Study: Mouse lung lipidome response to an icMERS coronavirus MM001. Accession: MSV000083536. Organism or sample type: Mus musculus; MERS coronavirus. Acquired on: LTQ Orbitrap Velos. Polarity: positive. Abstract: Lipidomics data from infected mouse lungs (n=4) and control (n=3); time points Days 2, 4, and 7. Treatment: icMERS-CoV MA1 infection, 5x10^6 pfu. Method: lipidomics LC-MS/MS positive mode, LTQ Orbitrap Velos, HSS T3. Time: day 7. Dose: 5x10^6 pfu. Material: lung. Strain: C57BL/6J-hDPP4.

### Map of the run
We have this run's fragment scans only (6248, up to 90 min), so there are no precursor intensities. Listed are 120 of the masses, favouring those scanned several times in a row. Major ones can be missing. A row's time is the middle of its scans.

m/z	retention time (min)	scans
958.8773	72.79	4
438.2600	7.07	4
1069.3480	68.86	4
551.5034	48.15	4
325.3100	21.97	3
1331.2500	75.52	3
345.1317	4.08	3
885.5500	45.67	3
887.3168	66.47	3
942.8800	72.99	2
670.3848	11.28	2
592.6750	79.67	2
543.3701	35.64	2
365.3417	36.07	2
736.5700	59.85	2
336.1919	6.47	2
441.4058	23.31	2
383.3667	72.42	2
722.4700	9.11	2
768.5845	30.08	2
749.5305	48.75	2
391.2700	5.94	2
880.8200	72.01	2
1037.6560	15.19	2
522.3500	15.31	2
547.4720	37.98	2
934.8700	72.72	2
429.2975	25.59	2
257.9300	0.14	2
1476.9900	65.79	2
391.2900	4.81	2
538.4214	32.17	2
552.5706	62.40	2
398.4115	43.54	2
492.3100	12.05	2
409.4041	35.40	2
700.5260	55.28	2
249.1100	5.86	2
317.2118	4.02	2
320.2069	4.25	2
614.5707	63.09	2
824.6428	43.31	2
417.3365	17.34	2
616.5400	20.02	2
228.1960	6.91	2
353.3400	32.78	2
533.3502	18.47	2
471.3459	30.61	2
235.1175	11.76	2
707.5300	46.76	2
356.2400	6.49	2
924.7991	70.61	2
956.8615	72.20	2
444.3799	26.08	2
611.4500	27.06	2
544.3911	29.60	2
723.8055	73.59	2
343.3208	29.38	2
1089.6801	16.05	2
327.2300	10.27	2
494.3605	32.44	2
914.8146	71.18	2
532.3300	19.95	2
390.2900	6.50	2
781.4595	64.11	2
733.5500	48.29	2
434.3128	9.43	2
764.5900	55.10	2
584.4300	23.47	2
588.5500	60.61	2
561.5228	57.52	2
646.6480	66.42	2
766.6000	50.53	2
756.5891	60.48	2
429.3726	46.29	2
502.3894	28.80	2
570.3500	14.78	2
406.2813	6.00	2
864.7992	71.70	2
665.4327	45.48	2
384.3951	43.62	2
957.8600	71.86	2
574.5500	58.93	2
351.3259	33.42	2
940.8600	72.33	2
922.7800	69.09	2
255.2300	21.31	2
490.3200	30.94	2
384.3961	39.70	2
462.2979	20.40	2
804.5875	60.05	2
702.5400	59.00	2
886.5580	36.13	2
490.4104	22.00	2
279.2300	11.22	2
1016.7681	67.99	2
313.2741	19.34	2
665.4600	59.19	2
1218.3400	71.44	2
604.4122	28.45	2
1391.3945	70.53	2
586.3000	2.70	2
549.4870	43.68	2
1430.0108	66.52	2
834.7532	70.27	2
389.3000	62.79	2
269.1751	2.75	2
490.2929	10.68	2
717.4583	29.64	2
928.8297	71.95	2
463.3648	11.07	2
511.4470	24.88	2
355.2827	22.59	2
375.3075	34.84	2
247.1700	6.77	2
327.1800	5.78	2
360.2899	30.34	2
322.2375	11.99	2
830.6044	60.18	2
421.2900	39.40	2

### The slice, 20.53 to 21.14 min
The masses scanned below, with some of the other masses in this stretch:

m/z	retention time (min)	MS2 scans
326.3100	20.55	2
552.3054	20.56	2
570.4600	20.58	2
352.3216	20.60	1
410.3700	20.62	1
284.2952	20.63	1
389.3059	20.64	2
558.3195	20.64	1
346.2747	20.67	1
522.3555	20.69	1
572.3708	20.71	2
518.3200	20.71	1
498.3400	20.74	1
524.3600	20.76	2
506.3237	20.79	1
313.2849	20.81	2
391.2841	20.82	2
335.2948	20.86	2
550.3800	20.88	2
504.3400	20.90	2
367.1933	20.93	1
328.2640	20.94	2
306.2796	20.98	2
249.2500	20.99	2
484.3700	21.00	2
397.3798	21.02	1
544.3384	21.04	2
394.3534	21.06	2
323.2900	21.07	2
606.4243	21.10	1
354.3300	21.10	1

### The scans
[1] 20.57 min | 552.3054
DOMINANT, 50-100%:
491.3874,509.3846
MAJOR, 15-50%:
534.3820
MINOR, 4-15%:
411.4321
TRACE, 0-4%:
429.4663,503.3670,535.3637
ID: The ion is C27H48NNaO7P+. A better scan would help confirm this. Much of the strong signal is not assigned to this ion.

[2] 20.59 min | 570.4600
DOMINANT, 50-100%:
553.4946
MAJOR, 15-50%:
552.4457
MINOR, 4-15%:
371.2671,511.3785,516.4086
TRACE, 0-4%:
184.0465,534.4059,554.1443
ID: The ion is C29H64NO9+. A better scan would help confirm this. Much of the strong signal is not assigned to this ion.

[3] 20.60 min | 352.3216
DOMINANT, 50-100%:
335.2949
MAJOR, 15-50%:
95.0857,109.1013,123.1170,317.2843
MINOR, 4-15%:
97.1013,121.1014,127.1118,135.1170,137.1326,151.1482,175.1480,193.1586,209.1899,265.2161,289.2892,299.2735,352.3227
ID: The ion is C22H42NO2+.
Peak formulas, by exact mass: 95.0857 C7H11+; 97.1013 C7H13+; 109.1013 C8H13+; 121.1014 C9H13+; 123.1170 C9H15+; 127.1118 C8H15O+; 135.1170 C10H15+; 137.1326 C10H17+; 151.1482 C11H19+; 175.1480 C13H19+; 193.1586 C13H21O+ (C9H21NO lost); 209.1899 C14H25O+ (C8H17NO lost); 265.2161 C17H29O2+ (C5H13N lost); 289.2892 C21H37+ (CH5NO2 lost); 299.2735 C22H35+ (2 H2O + NH3 lost); 317.2843 C22H37O+ (H2O + NH3 lost); 335.2949 C22H39O2+ (NH3 lost); 352.3227 precursor

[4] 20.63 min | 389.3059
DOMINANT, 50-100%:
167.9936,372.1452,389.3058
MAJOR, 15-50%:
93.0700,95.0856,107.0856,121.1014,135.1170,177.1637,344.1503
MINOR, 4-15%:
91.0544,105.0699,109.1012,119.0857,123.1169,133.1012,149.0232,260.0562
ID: The ion is C25H41O3+.

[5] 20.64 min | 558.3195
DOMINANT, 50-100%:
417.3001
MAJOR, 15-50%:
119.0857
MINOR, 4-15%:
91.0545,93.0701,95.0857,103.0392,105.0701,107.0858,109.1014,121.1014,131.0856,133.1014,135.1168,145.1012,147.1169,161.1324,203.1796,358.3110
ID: The ion is C28H49NO8P+.
Peak formulas, by exact mass: 91.0545 C7H7+; 93.0701 C7H9+; 95.0857 C7H11+; 103.0392 C4H7O3+; 105.0701 C8H9+; 107.0858 C8H11+; 109.1014 C8H13+; 119.0857 C9H11+; 121.1014 C9H13+; 131.0856 C10H11+; 133.1014 C10H13+; 135.1168 C10H15+; 145.1012 C11H13+; 147.1169 C11H15+; 161.1324 C12H17+; 203.1796 C15H23+; 358.3110 C24H40NO+; 417.3001 C26H41O4+ (C2H8NO4P lost)

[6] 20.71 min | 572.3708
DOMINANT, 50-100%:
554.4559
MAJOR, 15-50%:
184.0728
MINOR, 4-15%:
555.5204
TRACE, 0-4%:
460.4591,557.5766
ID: Ion formula probably C30H55NO7P+. Much of the strong signal is not assigned to this ion.

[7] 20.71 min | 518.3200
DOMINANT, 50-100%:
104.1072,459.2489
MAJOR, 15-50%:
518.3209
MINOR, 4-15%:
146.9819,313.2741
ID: Lipid LPC 16:0 (C24H50NO7P, [M+Na]+); chains and positions are not fixed.
Peak formulas, by exact mass: 104.1072 C5H14NO+; 146.9819 C2H5NaO4P+; 313.2741 C19H37O3+; 459.2489 C21H41NaO7P+ (C3H9N lost); 518.3209 precursor

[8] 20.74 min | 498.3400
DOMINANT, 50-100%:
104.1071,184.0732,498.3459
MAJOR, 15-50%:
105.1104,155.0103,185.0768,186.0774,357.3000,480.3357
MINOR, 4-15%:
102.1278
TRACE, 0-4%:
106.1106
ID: Fragments with one fitting formula: 104.1071 C5H14NO+, 102.1278 C6H16N+. Possible markers: 104.1071 (choline). No confident formula. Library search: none.

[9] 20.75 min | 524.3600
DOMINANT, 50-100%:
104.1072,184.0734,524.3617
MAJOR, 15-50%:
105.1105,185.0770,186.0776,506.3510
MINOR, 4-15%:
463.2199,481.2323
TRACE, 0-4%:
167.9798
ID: Ion formula probably C26H53NO7P+. The selected precursor is its M+2 isotope peak.

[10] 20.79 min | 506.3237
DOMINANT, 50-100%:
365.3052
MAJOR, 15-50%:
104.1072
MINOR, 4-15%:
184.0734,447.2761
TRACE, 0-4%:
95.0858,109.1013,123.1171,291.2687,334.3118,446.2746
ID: The ion is C25H49NO7P+.
Peak formulas, by exact mass: 104.1072 C5H14NO+; 184.0734 C5H15NO4P+; 365.3052 C23H41O3+ (C2H8NO4P lost)

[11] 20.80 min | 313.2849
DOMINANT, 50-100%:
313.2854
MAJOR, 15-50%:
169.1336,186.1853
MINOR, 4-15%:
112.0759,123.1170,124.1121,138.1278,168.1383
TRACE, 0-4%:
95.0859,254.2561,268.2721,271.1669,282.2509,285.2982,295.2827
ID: Ion formula probably C18H37N2O2+. A better scan would help confirm this.
Peak formulas, by exact mass: 112.0759 C6H10NO+; 123.1170 C9H15+ (C9H22N2O2 lost); 124.1121 C8H14N+ (C10H23NO2 lost); 138.1278 C9H16N+ (C9H21NO2 lost); 168.1383 C10H18NO+ (C8H19NO lost); 169.1336 C9H17N2O+ (C9H20O lost); 186.1853 C11H24NO+ (C7H13NO lost); 313.2854 precursor

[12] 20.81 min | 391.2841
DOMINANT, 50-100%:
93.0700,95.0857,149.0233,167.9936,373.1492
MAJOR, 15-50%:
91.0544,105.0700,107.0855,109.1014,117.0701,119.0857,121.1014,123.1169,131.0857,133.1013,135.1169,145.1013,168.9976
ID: Ion formula probably C24H39O4+.
Peak formulas, by exact mass: 91.0544 C7H7+; 93.0700 C7H9+; 95.0857 C7H11+; 105.0700 C8H9+; 107.0855 C8H11+; 109.1014 C8H13+; 117.0701 C9H9+; 119.0857 C9H11+; 121.1014 C9H13+; 123.1169 C9H15+; 131.0857 C10H11+; 133.1013 C10H13+; 135.1169 C10H15+; 145.1013 C11H13+; 149.0233 C8H5O3+

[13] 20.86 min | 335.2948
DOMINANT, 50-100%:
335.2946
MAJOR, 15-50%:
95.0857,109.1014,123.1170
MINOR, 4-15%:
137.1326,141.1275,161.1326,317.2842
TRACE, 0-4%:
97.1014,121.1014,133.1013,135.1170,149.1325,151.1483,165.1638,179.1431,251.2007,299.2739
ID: Ion C22H39O2+, likely [M+H]+ of C22H38O2; structure open.
Peak formulas, by exact mass: 95.0857 C7H11+; 97.1014 C7H13+; 109.1014 C8H13+; 121.1014 C9H13+; 123.1170 C9H15+; 133.1013 C10H13+; 135.1170 C10H15+; 137.1326 C10H17+ (C12H22O2 lost); 141.1275 C9H17O+ (C13H22O lost); 149.1325 C11H17+ (C11H22O2 lost); 151.1483 C11H19+ (C11H20O2 lost); 161.1326 C12H17+ (C10H22O2 lost); 165.1638 C12H21+ (C10H18O2 lost); 179.1431 C12H19O+ (C10H20O lost); 251.2007 C16H27O2+ (C6H12 lost); 299.2739 C22H35+ (2 H2O lost); 317.2842 C22H37O+ (H2O lost); 335.2946 precursor

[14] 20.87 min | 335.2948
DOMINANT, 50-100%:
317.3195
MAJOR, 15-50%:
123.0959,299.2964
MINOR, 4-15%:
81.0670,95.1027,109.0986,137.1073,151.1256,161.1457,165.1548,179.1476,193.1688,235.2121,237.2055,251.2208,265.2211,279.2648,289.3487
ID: The ion is C22H39O2+. A better scan would help confirm this. Much of the strong signal is not assigned to this ion.

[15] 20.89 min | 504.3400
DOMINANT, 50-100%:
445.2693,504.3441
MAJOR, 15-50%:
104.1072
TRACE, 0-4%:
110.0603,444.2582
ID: Ion C24H52NNaO6P+, likely [M+Na]+ of C24H52NO6P; structure open. Class: Glycerophospholipids.
Peak formulas, by exact mass: 104.1072 C5H14NO+; 445.2693 C21H43NaO6P+ (C3H9N lost); 504.3441 precursor

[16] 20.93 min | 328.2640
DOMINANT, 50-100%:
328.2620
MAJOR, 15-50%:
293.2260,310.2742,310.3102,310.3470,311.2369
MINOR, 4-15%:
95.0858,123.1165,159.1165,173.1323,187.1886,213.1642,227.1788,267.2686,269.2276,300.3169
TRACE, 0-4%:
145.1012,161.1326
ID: Ion formula probably C22H34NO+.
Peak formulas, by exact mass: 95.0858 C7H11+; 123.1165 C9H15+; 145.1012 C11H13+ (C11H21NO lost); 159.1165 C12H15+ (C10H19NO lost); 161.1326 C12H17+ (C10H17NO lost); 173.1323 C13H17+ (C9H17NO lost); 213.1642 C16H21+ (C6H13NO lost); 227.1788 C17H23+ (C5H11NO lost); 269.2276 C20H29+ (C2H5NO lost); 293.2260 C22H29+ (H2O + NH3 lost); 311.2369 C22H31O+ (NH3 lost); 328.2620 precursor

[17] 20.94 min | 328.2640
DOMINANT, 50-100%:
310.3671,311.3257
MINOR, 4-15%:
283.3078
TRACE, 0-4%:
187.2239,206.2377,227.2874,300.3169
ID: Ion formula probably C22H34NO+. A better scan would help confirm this. Much of the strong signal is not assigned to this ion.

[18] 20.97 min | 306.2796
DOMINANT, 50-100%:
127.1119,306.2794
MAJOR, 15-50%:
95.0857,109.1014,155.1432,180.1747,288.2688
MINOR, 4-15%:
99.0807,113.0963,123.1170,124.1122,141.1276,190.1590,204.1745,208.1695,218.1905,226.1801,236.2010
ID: The ion is C20H36NO+.
Peak formulas, by exact mass: 95.0857 C7H11+; 99.0807 C6H11O+; 109.1014 C8H13+ (C12H23NO lost); 113.0963 C7H13O+ (C13H23N lost); 123.1170 C9H15+ (C11H21NO lost); 124.1122 C8H14N+ (C12H22O lost); 127.1119 C8H15O+ (C12H21N lost); 141.1276 C9H17O+ (C11H19N lost); 155.1432 C10H19O+ (C10H17N lost); 180.1747 C12H22N+ (C8H14O lost); 190.1590 C13H20N+ (C7H16O lost); 204.1745 C14H22N+ (C6H14O lost); 208.1695 C13H22NO+ (C7H14 lost); 218.1905 C15H24N+ (C5H12O lost); 236.2010 C15H26NO+ (C5H10 lost); 288.2688 C20H34N+ (H2O lost); 306.2794 precursor

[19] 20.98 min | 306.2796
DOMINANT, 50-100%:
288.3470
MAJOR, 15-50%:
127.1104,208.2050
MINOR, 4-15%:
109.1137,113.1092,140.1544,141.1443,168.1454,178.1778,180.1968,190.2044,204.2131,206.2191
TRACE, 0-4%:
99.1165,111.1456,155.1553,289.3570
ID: The ion is C20H36NO+. A better scan would help confirm this. Much of the strong signal is not assigned to this ion.

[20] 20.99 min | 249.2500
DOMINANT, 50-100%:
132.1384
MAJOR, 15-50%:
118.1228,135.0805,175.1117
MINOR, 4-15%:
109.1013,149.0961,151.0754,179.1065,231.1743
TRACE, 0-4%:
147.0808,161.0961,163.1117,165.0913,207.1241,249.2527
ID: No confident formula. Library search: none.

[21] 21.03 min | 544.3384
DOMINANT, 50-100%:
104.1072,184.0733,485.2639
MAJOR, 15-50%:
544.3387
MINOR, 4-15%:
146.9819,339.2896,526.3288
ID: Likely the lipid LPC 20:4 (C28H50NO7P, [M+H]+). A better scan would help confirm this.
Peak formulas, by exact mass: 104.1072 C5H14NO+; 184.0733 C5H15NO4P+; 339.2896 C21H39O3+; 485.2639 C25H42O7P+ (C3H9N lost); 526.3288 C28H49NO6P+ (H2O lost); 544.3387 precursor

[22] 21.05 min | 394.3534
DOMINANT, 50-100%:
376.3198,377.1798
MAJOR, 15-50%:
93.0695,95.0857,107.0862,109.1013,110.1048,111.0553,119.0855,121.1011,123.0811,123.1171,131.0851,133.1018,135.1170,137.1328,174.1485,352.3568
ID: Fragments with one fitting formula: 137.1328 C10H17+, 135.1170 C10H15+, 133.1018 C10H13+, 123.1171 C9H15+, 123.0811 C8H11O+, 121.1011 C9H13+, 119.0855 C9H11+, 111.0553 C5H7N2O+, 109.1013 C8H13+, 107.0862 C8H11+, 95.0857 C7H11+, 93.0695 C7H9+. No confident formula. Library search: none.

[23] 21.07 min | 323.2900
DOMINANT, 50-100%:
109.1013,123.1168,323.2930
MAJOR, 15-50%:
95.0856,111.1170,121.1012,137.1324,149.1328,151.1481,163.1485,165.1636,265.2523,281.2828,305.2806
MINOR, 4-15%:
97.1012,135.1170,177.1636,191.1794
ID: Mass differences fit H2O to 305.2806. Fragments with one fitting formula: 123.1168 C9H15+, 121.1012 C9H13+, 111.1170 C8H15+, 109.1013 C8H13+, 97.1012 C7H13+, 95.0856 C7H11+. No confident formula. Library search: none.

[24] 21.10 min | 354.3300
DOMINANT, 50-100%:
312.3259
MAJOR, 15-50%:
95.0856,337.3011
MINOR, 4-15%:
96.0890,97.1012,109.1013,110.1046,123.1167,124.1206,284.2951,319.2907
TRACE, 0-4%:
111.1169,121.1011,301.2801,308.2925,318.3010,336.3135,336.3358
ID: Fragments with one fitting formula: 123.1167 C9H15+, 109.1013 C8H13+, 97.1012 C7H13+, 95.0856 C7H11+. No confident formula. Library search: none.

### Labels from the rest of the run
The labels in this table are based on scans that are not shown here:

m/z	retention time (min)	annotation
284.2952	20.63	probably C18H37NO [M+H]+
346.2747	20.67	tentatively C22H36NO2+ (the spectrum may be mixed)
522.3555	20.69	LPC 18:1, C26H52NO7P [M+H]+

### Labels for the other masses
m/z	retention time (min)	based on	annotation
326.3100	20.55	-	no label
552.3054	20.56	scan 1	probably C27H48NNaO7P+ (the spectrum may be mixed)
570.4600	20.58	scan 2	probably C29H64NO9+ (the spectrum may be mixed)
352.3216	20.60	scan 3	C22H42NO2+
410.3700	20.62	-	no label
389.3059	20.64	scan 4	probably C25H41O3+
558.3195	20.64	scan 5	C28H49NO8P+
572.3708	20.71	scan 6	tentatively C30H55NO7P+ (the spectrum may be mixed)
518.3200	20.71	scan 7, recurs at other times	LPC 16:0, C24H50NO7P [M+Na]+ (perhaps background, or a peak's tail)
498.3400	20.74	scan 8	no label
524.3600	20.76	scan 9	perhaps an isotope peak of C26H53NO7P+
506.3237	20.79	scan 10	C25H49NO7P+
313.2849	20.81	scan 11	tentatively C18H37N2O2+
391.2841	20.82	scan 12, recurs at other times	tentatively C24H39O4+ (perhaps background, or a peak's tail)
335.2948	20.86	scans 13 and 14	probably C22H38O2 [M+H]+
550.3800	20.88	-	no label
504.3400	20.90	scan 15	probably C24H52NO6P [M+Na]+
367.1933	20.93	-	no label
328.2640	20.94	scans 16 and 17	tentatively C22H34NO+
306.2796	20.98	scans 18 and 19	C20H36NO+
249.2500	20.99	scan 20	no label
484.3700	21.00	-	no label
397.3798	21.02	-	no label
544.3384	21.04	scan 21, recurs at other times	likely LPC 20:4, C28H50NO7P [M+H]+ (perhaps background, or a peak's tail)
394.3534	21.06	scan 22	no label
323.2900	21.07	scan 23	no label
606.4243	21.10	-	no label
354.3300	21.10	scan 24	no label